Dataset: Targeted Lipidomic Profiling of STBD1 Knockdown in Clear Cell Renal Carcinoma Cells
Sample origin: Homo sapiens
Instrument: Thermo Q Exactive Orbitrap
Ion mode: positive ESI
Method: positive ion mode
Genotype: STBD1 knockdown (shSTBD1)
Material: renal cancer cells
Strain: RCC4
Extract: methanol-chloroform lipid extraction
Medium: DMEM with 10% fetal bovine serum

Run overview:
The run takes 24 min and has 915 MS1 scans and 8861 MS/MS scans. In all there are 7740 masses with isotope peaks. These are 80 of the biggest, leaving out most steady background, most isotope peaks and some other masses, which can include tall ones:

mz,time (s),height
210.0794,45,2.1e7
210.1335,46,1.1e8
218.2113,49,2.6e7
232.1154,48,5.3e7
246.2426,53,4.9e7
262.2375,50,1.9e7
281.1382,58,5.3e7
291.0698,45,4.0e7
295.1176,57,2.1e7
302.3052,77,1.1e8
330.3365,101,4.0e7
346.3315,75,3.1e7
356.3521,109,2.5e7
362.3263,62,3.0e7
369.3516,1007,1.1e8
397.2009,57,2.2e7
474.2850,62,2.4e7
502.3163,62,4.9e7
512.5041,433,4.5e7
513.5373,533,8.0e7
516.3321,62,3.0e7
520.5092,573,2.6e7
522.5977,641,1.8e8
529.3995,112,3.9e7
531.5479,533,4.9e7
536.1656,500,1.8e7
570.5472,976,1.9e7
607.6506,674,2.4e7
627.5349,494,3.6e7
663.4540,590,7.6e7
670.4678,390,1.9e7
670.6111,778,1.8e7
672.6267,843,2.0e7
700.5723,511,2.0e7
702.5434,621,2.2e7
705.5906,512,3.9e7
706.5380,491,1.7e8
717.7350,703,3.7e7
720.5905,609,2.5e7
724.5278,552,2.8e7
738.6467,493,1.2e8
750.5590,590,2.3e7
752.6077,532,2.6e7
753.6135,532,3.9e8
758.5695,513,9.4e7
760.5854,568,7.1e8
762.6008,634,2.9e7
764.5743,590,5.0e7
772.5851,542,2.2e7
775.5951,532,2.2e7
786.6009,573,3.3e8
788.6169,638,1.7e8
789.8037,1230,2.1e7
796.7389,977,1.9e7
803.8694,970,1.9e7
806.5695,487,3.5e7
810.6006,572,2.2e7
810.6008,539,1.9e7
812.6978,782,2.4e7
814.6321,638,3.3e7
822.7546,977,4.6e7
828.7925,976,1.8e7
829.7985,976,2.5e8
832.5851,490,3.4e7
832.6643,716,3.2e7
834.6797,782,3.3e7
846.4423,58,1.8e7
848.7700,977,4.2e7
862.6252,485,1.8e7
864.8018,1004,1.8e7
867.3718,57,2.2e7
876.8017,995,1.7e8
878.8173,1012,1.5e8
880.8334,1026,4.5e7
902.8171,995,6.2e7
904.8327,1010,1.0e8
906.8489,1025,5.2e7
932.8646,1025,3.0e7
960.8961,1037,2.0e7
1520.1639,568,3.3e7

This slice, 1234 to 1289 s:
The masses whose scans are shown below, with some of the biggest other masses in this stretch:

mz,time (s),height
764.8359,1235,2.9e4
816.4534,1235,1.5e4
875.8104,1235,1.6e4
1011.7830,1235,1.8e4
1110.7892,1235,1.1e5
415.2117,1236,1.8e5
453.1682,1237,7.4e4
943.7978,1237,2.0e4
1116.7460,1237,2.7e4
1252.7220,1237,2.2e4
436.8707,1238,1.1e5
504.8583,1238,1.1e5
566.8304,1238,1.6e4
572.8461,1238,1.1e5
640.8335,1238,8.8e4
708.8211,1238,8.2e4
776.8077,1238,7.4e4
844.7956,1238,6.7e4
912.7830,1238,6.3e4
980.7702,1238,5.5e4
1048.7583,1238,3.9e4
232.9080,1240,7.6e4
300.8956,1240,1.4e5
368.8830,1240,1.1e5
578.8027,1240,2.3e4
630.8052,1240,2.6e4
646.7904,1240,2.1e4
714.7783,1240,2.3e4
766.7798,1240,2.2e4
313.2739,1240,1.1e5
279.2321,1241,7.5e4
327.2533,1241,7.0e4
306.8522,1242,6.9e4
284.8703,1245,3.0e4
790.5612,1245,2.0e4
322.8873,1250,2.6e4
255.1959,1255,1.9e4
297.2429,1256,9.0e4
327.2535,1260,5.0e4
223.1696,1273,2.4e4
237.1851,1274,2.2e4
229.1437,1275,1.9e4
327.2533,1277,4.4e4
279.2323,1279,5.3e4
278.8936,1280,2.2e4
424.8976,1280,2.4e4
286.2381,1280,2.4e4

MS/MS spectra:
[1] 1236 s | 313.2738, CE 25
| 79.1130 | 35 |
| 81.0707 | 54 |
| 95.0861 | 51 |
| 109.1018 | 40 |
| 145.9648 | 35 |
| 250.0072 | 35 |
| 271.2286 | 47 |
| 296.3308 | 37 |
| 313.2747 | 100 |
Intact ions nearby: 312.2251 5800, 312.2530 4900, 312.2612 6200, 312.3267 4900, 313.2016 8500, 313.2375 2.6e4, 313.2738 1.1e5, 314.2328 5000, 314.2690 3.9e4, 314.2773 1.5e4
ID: The ion is C19H37O3+.
Peak assignments:
m/z 313.2747 C19H37O3+ (precursor)
m/z 271.2286 C16H31O3+ (loss of C3H6)
m/z 109.1018 C8H13+
m/z 95.0861 C7H11+
m/z 81.0707 C6H9+

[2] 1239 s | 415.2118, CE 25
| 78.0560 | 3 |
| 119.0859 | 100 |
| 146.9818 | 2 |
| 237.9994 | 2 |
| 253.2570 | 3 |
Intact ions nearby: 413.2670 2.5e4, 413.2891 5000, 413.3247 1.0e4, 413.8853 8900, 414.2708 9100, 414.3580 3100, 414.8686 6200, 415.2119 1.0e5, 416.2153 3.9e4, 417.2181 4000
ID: The ion is C24H31O6+.
Peak assignments:
m/z 119.0859 C9H11+

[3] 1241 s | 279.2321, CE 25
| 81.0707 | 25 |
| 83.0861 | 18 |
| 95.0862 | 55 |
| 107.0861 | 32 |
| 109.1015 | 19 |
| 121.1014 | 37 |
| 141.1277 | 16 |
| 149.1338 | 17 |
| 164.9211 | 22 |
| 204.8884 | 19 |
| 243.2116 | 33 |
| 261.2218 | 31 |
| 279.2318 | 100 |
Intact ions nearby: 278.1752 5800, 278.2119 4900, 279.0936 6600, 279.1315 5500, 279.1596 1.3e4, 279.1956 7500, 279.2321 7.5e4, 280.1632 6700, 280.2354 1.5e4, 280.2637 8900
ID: The ion is C18H31O2+.
Peak assignments:
m/z 279.2318 C18H31O2+ (precursor)
m/z 261.2218 C18H29O+ (loss of H2O)
m/z 243.2116 C18H27+ (loss of 2 H2O)
m/z 149.1338 C11H17+ (loss of C7H14O2)
m/z 141.1277 C9H17O+ (loss of C9H14O)
m/z 121.1014 C9H13+ (loss of C9H18O2)
m/z 109.1015 C8H13+ (loss of C10H18O2)
m/z 107.0861 C8H11+ (loss of C10H20O2)
m/z 95.0862 C7H11+ (loss of C11H20O2)
m/z 83.0861 C6H11+ (loss of C12H20O2)
m/z 81.0707 C6H9+ (loss of C12H22O2)

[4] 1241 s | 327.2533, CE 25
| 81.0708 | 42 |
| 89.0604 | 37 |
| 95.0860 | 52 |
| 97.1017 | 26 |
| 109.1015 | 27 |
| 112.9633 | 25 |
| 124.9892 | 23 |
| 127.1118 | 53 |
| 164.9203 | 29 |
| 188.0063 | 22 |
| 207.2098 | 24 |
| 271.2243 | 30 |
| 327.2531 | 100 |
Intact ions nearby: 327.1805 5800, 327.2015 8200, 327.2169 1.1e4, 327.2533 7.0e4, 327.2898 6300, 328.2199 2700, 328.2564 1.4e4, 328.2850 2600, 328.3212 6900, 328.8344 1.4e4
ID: The ion is C19H35O4+.
Peak assignments:
m/z 327.2531 C19H35O4+ (precursor)
m/z 127.1118 C8H15O+
m/z 109.1015 C8H13+
m/z 97.1017 C7H13+
m/z 95.0860 C7H11+
m/z 81.0708 C6H9+

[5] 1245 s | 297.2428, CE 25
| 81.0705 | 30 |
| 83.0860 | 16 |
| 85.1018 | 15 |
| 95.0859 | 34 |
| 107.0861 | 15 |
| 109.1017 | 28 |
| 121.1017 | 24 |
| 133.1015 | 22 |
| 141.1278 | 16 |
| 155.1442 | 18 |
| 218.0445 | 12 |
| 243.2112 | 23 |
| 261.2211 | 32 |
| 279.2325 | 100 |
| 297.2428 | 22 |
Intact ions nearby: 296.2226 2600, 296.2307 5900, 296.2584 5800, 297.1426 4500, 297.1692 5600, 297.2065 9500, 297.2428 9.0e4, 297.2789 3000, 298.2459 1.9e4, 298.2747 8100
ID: The ion is C18H33O3+.
Peak assignments:
m/z 297.2428 C18H33O3+ (precursor)
m/z 279.2325 C18H31O2+ (loss of H2O)
m/z 243.2112 C18H27+ (loss of 3 H2O)
m/z 155.1442 C10H19O+ (loss of C8H14O2)
m/z 141.1278 C9H17O+ (loss of C9H16O2)
m/z 133.1015 C10H13+
m/z 121.1017 C9H13+ (loss of C9H20O3)
m/z 109.1017 C8H13+ (loss of C10H20O3)
m/z 107.0861 C8H11+ (loss of C10H22O3)
m/z 95.0859 C7H11+
m/z 85.1018 C6H13+
m/z 83.0860 C6H11+
m/z 81.0705 C6H9+

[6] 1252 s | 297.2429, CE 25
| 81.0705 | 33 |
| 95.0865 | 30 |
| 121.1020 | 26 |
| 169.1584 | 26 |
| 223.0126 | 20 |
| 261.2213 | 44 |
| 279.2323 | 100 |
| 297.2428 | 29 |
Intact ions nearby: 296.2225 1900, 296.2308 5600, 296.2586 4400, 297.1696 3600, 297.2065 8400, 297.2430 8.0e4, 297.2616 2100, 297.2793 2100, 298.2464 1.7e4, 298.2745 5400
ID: The ion is C18H33O3+.
Peak assignments:
m/z 297.2428 C18H33O3+ (precursor)
m/z 279.2323 C18H31O2+ (loss of H2O)
m/z 121.1020 C9H13+ (loss of C9H20O3)
m/z 95.0865 C7H11+
m/z 81.0705 C6H9+

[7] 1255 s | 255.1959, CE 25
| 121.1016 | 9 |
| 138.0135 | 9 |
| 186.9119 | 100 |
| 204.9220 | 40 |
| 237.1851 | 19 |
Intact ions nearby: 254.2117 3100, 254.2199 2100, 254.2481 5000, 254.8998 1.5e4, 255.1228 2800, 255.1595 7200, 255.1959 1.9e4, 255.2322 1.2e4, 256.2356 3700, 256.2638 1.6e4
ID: Tentative composition C15H27O3+. This ion alone may not settle the call. Some main peaks are unassigned, so the spectrum may be mixed. The spectrum may be mixed.

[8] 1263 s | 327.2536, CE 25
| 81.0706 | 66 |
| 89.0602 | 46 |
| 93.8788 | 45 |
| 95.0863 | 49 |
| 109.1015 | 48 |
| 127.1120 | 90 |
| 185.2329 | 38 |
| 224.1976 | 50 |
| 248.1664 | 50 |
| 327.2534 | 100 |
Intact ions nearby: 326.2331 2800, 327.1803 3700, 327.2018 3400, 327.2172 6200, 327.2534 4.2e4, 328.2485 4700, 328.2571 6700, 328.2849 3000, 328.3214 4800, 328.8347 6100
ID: The ion is C19H35O4+.
Peak assignments:
m/z 327.2534 C19H35O4+ (precursor)
m/z 127.1120 C8H15O+
m/z 109.1015 C8H13+
m/z 95.0863 C7H11+
m/z 81.0706 C6H9+

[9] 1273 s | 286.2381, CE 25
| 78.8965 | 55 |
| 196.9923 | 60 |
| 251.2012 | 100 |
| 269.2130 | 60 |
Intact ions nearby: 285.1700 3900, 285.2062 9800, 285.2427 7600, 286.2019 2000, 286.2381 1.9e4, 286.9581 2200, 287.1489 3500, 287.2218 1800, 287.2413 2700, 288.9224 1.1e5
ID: The ion is C16H32NO3+.
Peak assignments:
m/z 269.2130 C16H29O3+ (loss of NH3)
m/z 251.2012 C16H27O2+ (loss of H2O + NH3)

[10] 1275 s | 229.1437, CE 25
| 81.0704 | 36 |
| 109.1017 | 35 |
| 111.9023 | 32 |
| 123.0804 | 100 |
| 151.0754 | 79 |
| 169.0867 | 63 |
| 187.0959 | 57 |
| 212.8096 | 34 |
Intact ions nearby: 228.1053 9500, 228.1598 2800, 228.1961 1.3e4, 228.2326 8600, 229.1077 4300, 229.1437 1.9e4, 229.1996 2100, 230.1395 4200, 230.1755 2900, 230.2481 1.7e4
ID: Ion C12H21O4+, likely [M+H]+ of C12H20O4; structure open.
Peak assignments:
m/z 169.0867 C9H13O3+ (loss of C3H8O)
m/z 151.0754 C9H11O2+
m/z 123.0804 C8H11O+ (loss of C4H10O3)
m/z 109.1017 C8H13+ (loss of C4H8O4)
m/z 81.0704 C6H9+ (loss of C6H12O4)

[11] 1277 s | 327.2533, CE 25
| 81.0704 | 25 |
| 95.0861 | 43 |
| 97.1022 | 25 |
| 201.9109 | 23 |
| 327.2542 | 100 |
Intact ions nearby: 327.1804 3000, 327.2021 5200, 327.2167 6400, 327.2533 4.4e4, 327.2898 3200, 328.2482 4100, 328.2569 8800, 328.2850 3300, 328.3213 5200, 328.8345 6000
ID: The ion is C19H35O4+.
Peak assignments:
m/z 327.2542 C19H35O4+ (precursor)
m/z 97.1022 C7H13+
m/z 95.0861 C7H11+
m/z 81.0704 C6H9+

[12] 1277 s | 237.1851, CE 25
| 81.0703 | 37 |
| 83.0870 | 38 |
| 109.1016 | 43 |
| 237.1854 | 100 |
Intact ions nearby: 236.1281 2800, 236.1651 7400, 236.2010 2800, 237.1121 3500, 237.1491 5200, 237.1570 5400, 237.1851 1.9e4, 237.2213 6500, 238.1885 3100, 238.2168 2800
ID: The ion is C15H25O2+.
Candidates for C15H24O2 [M+H]+, with the chance of each:
CCC=CCCOC(=O)C1(C)CC2CCC1C2: 0.06
(2-methyl-2-bicyclo[2.2.1]heptanyl) cyclohexanecarboxylate, CC1(OC(=O)C2CCCCC2)CC2CCC1C2: 0.04
none of these: 0.90
Peak assignments:
m/z 237.1854 C15H25O2+ (precursor)
m/z 109.1016 C8H13+ (loss of C7H12O2)
m/z 81.0703 C6H9+ (loss of C9H16O2)

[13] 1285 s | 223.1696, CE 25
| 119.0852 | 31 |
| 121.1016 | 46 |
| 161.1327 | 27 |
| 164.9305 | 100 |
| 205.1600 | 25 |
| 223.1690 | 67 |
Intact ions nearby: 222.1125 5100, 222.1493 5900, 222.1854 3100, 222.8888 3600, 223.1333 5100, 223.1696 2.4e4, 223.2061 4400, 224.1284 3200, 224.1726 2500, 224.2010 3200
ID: Tentative composition C14H23O2+.
Candidates for C14H22O2 [M+H]+, with the chance of each:
waikialide B, CC=CC=CC=CC1CC(O)CC(O)C1C: 0.06
CC1CCC2(O)CCOC23CC(C)(C)C=C13: 0.04
none of these: 0.90
Peak assignments:
m/z 223.1690 C14H23O2+ (precursor)
m/z 205.1600 C14H21O+ (loss of H2O)
m/z 161.1327 C12H17+ (loss of C2H6O2)
m/z 121.1016 C9H13+ (loss of C5H10O2)
m/z 119.0852 C9H11+ (loss of C5H12O2)

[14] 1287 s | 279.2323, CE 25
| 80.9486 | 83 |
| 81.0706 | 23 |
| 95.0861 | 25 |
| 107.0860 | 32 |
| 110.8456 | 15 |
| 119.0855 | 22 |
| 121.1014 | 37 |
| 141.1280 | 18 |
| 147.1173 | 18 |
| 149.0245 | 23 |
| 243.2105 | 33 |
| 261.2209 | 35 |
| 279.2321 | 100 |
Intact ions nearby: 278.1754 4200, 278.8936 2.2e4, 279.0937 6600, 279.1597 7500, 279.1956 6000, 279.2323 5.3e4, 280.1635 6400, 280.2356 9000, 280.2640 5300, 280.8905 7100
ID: The ion is C18H31O2+. The spectrum may be mixed.

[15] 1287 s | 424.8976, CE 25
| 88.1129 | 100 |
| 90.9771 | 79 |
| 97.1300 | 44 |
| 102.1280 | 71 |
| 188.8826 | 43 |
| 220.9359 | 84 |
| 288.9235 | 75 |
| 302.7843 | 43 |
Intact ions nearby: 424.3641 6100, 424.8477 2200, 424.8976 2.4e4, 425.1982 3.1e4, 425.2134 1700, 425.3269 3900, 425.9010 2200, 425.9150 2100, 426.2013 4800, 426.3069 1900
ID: Reads as inorganic or metal-containing ion. The spectrum may be mixed.

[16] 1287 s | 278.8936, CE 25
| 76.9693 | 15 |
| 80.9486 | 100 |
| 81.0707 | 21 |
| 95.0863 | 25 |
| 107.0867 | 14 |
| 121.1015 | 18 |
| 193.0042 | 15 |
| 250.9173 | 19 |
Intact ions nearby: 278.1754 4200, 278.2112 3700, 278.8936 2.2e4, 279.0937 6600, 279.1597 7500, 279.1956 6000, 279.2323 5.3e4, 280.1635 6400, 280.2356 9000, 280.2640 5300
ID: No confident match or formula. The spectrum may be mixed.

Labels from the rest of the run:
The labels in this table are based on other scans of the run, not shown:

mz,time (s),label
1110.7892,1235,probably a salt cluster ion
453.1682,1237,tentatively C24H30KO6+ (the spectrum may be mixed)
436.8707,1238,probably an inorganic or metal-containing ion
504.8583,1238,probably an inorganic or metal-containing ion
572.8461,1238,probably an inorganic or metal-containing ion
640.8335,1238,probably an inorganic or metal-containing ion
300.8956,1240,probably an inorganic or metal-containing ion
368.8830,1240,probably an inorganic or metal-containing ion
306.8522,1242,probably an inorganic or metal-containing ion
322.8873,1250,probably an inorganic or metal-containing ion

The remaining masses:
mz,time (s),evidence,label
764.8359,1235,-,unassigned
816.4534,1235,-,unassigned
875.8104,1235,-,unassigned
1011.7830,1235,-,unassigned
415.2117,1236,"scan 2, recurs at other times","C24H31O6+ (perhaps background, or a peak's tail)"
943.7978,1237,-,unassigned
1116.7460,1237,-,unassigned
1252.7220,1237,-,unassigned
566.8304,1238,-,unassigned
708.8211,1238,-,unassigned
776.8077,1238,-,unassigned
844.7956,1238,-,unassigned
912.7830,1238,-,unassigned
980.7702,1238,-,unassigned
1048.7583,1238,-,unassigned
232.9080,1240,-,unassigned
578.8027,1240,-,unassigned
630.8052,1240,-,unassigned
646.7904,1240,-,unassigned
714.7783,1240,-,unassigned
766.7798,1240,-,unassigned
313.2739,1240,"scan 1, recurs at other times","C19H37O3+ (perhaps background, or a peak's tail)"
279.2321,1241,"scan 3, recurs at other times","C18H31O2+ (perhaps background, or a peak's tail)"
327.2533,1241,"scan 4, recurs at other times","C19H35O4+ (perhaps background, or a peak's tail)"
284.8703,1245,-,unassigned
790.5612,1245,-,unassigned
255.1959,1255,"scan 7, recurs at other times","tentatively C15H27O3+ (the spectrum may be mixed) (perhaps background, or a peak's tail)"
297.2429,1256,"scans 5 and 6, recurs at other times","C18H33O3+ (perhaps background, or a peak's tail)"
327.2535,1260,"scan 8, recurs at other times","C19H35O4+ (perhaps background, or a peak's tail)"
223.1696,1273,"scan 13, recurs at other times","tentatively C14H23O2+ (perhaps background, or a peak's tail)"
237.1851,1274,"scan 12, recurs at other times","C15H25O2+ (perhaps background, or a peak's tail)"
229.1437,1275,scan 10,probably C12H20O4 [M+H]+
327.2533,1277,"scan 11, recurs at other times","C19H35O4+ (perhaps background, or a peak's tail)"
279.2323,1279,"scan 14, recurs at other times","probably C18H31O2+ (the spectrum may be mixed) (perhaps background, or a peak's tail)"
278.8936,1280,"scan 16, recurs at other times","unassigned (perhaps background, or a peak's tail)"
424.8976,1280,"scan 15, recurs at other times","probably an inorganic or metal-containing ion (perhaps background, or a peak's tail)"
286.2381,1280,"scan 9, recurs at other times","C16H32NO3+ (perhaps background, or a peak's tail)"